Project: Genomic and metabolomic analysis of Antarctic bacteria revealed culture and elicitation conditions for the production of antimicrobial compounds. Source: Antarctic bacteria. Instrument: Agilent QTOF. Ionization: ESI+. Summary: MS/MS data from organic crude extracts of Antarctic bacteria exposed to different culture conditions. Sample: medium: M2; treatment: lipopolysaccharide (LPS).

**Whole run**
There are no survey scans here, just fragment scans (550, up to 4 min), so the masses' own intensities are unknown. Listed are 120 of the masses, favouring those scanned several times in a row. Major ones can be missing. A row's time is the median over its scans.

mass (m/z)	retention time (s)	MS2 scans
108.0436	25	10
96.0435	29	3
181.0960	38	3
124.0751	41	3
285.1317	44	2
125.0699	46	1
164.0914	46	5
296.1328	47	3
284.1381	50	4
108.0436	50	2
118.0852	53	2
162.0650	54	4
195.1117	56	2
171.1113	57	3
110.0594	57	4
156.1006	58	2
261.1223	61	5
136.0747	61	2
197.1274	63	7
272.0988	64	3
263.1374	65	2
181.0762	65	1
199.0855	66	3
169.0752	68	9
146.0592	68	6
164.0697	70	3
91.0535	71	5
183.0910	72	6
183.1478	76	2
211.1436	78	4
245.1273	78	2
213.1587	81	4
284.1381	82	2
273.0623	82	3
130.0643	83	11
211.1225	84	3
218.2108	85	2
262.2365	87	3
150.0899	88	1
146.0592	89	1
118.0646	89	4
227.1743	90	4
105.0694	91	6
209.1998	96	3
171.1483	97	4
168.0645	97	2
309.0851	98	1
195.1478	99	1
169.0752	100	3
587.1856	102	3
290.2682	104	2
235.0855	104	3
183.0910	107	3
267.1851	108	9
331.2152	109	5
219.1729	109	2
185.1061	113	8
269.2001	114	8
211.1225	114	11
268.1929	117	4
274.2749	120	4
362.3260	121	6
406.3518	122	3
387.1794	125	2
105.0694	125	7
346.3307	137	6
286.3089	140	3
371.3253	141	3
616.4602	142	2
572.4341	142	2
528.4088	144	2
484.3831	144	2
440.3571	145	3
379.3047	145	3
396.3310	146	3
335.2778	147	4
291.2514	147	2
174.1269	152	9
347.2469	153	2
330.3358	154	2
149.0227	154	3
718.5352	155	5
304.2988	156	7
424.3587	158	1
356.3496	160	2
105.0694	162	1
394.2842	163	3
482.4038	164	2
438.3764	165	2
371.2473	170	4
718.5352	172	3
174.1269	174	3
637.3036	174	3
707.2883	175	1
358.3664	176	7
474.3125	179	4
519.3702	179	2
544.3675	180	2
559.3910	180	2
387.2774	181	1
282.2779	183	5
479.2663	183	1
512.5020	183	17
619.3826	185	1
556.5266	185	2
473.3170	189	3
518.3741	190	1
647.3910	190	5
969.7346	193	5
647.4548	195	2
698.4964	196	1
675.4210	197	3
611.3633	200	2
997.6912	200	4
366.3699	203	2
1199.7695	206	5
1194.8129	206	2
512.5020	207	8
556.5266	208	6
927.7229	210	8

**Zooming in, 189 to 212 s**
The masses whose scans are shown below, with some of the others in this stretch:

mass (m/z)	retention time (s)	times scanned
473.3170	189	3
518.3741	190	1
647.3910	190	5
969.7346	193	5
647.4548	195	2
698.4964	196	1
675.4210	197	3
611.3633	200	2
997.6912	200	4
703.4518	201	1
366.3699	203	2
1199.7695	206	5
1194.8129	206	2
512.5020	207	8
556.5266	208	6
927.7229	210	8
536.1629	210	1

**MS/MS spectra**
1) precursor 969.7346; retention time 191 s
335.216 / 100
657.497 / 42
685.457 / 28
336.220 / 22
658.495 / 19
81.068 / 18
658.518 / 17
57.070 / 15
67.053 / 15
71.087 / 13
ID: Tentative composition C57H102NaO10+.
Annotated peaks: 57.070: C4H9+ | 71.087: C5H11+ | 335.216: C18H32NaO4+ | 657.497: C37H69O9+ | 685.457: C39H66NaO8+

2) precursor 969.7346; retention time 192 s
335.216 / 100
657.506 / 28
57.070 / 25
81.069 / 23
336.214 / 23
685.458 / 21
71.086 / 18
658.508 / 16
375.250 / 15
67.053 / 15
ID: Tentative composition C57H102NaO10+.
Annotated peaks: 57.070: C4H9+ | 67.053: C5H7+ | 71.086: C5H11+ | 81.069: C6H9+ | 335.216: C18H32NaO4+ | 685.458: C39H66NaO8+

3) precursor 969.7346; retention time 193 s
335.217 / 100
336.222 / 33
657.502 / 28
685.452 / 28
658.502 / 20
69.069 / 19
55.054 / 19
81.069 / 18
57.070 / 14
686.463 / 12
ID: Tentative composition C57H102NaO10+.
Annotated peaks: 55.054: C4H7+ | 57.070: C4H9+ | 69.069: C5H9+ | 81.069: C6H9+ | 335.217: C18H32NaO4+

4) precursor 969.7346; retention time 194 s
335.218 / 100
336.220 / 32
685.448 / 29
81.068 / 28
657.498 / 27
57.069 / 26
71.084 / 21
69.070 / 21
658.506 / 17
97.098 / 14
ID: Tentative composition C57H102NaO10+.
Annotated peaks: 57.069: C4H9+ | 69.070: C5H9+ | 71.084: C5H11+

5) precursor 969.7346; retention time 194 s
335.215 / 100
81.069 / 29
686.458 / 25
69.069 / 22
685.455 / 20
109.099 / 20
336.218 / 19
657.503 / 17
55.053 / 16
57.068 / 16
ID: Tentative composition C57H102NaO10+.
Annotated peaks: 55.053: C4H7+ | 69.069: C5H9+ | 335.215: C18H32NaO4+

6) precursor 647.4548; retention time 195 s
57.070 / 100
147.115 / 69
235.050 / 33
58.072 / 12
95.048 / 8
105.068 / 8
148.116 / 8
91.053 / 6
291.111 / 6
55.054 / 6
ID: [M+H]+ of C42H63O3P; best candidate, uncertain: Irgafos 168, CC(C)(C)c1ccc(OP(Oc2ccc(C(C)(C)C)cc2C(C)(C)C)Oc2ccc(C(C)(C)C)cc2C(C)(C)C)c(C(C)(C)C)c1. Estimated probability 0.53. Likely class: Benzene and substituted derivatives.
Annotated peaks: 55.054: C4H7+ | 57.070: C4H9+ | 91.053: C7H7+ | 105.068: C8H9+ | 147.115: C11H15+ | 235.050: C12H12O3P+ | 291.111: C16H20O3P+
Chance of each structure for C42H63O3P [M+H]+: Irgafos 168, CC(C)(C)c1ccc(OP(Oc2ccc(C(C)(C)C)cc2C(C)(C)C)Oc2ccc(C(C)(C)C)cc2C(C)(C)C)c(C(C)(C)C)c1: 0.53 | something else: 0.47

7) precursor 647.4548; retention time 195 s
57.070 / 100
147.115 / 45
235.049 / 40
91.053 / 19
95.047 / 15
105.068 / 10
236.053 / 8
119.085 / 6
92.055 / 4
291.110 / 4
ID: [M+H]+ of C42H63O3P; best candidate, uncertain: Irgafos 168, CC(C)(C)c1ccc(OP(Oc2ccc(C(C)(C)C)cc2C(C)(C)C)Oc2ccc(C(C)(C)C)cc2C(C)(C)C)c(C(C)(C)C)c1. Estimated probability 0.53. Likely class: Benzene and substituted derivatives.
Annotated peaks: 57.070: C4H9+ | 91.053: C7H7+ | 105.068: C8H9+ | 119.085: C9H11+ | 235.049: C12H12O3P+
Chance of each structure for C42H63O3P [M+H]+: Irgafos 168, CC(C)(C)c1ccc(OP(Oc2ccc(C(C)(C)C)cc2C(C)(C)C)Oc2ccc(C(C)(C)C)cc2C(C)(C)C)c(C(C)(C)C)c1: 0.53 | something else: 0.47

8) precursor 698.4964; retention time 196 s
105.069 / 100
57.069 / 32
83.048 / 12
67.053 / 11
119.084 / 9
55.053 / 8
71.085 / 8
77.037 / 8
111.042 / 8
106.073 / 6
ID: Low-mass fragments fit 71.085 C5H11+, 57.069 C4H9+, 55.053 C4H7+.

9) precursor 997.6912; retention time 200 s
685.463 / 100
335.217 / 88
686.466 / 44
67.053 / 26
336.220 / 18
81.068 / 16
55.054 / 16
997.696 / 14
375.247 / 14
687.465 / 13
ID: Tentative composition C57H98NaO12+.
Annotated peaks: 55.054: C4H7+ | 67.053: C5H7+ | 335.217: C18H32NaO4+ | 375.247: C21H36NaO4+ | 997.696: C57H98NaO12+ (precursor)

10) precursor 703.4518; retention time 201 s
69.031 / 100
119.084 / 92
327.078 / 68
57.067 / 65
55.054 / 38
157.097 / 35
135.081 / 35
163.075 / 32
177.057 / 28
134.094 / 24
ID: Low-mass fragments fit 55.054 C4H7+.

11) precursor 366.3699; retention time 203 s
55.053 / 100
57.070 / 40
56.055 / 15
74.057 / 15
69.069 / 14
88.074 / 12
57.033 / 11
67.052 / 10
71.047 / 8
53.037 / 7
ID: Low-mass fragments fit 69.069 C5H9+, 57.070 C4H9+, 57.033 C3H5O+, 55.053 C4H7+. Tentative formulas, best first: C24H48NO+, score 0.49.

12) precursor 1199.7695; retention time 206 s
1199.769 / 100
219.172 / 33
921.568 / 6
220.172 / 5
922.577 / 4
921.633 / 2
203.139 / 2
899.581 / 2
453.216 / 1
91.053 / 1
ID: Likely Antioxidant 1010, CC(C)(C)c1cc(CCC(=O)OCC(COC(=O)CCc2cc(C(C)(C)C)c(O)c(C(C)(C)C)c2)(COC(=O)CCc2cc(C(C)(C)C)c(O)c(C(C)(C)C)c2)COC(=O)CCc2cc(C(C)(C)C)c(O)c(C(C)(C)C)c2)cc(C(C)(C)C)c1O (C73H108O12, [M+Na]+). Estimated probability 0.90.
Annotated peaks: 203.139: C12H20NaO+ | 1199.769: C73H108NaO12+ (precursor)
Chance of each structure for C73H108O12 [M+Na]+: Antioxidant 1010, CC(C)(C)c1cc(CCC(=O)OCC(COC(=O)CCc2cc(C(C)(C)C)c(O)c(C(C)(C)C)c2)(COC(=O)CCc2cc(C(C)(C)C)c(O)c(C(C)(C)C)c2)COC(=O)CCc2cc(C(C)(C)C)c(O)c(C(C)(C)C)c2)cc(C(C)(C)C)c1O: 0.90 | something else: 0.10

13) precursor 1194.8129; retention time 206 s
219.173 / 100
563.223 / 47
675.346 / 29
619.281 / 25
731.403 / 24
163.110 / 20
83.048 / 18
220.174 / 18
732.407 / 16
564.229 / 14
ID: Comes out with scan 12, and the two masses fit one molecule, C73H108O12, as [M+Na]+ there and [M+NH4]+ here. Likely Antioxidant 1010, CC(C)(C)c1cc(CCC(=O)OCC(COC(=O)CCc2cc(C(C)(C)C)c(O)c(C(C)(C)C)c2)(COC(=O)CCc2cc(C(C)(C)C)c(O)c(C(C)(C)C)c2)COC(=O)CCc2cc(C(C)(C)C)c(O)c(C(C)(C)C)c2)cc(C(C)(C)C)c1O (C73H108O12, [M+NH4]+). Estimated probability 0.81.
Annotated peaks: 83.048: C5H7O+ | 163.110: C11H15O+ | 219.173: C15H23O+ | 675.346: C40H51O9+ | 731.403: C40H59O12+ | 732.407: C43H58NO9+
Chance of each structure for C73H108O12 [M+NH4]+: Antioxidant 1010, CC(C)(C)c1cc(CCC(=O)OCC(COC(=O)CCc2cc(C(C)(C)C)c(O)c(C(C)(C)C)c2)(COC(=O)CCc2cc(C(C)(C)C)c(O)c(C(C)(C)C)c2)COC(=O)CCc2cc(C(C)(C)C)c(O)c(C(C)(C)C)c2)cc(C(C)(C)C)c1O: 0.81 | something else: 0.19

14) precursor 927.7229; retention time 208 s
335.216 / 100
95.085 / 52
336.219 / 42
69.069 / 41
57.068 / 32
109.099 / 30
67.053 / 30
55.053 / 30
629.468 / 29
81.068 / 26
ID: Tentative composition C55H100NaO9+.
Annotated peaks: 55.053: C4H7+ | 57.068: C4H9+ | 69.069: C5H9+ | 95.085: C7H11+ | 335.216: C18H32NaO4+ | 629.468: C37H66NaO6+

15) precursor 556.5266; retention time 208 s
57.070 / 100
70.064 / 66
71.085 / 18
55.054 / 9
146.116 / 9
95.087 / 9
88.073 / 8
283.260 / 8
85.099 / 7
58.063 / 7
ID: Tentative composition C34H70NO4+. Estimated probability 0.68.
Annotated peaks: 55.054: C4H7+ | 57.070: C4H9+ | 71.085: C5H11+ | 95.087: C7H11+ | 283.260: C18H35O2+

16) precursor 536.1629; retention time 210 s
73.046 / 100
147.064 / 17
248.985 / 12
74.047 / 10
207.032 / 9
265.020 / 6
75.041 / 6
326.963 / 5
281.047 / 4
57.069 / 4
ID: Likely siloxane background ion. Estimated probability 0.95.

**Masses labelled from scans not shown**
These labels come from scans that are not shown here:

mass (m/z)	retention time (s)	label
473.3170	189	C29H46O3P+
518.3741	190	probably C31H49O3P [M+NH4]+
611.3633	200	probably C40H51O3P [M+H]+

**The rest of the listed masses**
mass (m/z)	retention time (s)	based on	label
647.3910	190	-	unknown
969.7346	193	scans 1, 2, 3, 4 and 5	tentatively C57H102NaO10+
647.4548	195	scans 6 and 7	tentatively Irgafos 168, C42H63O3P [M+H]+, usually a lab contaminant
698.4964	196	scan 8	unknown
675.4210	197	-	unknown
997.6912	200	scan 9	tentatively C57H98NaO12+
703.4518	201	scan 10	unknown
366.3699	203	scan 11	unknown
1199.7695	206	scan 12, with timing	probably [M+Na]+ of the molecule that gives 1194.8129 (likely Antioxidant 1010), usually a lab contaminant
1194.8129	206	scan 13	likely Antioxidant 1010, C73H108O12 [M+NH4]+, usually a lab contaminant
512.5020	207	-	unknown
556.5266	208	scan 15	tentatively C34H70NO4+
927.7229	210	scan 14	tentatively C55H100NaO9+
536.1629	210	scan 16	probably a siloxane background ion

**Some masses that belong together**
- At 206 s, 2 masses probably come from one molecule, likely Antioxidant 1010 (C73H108O12), usually a lab contaminant: 1194.8129 [M+NH4]+ and 1199.7695 [M+Na]+.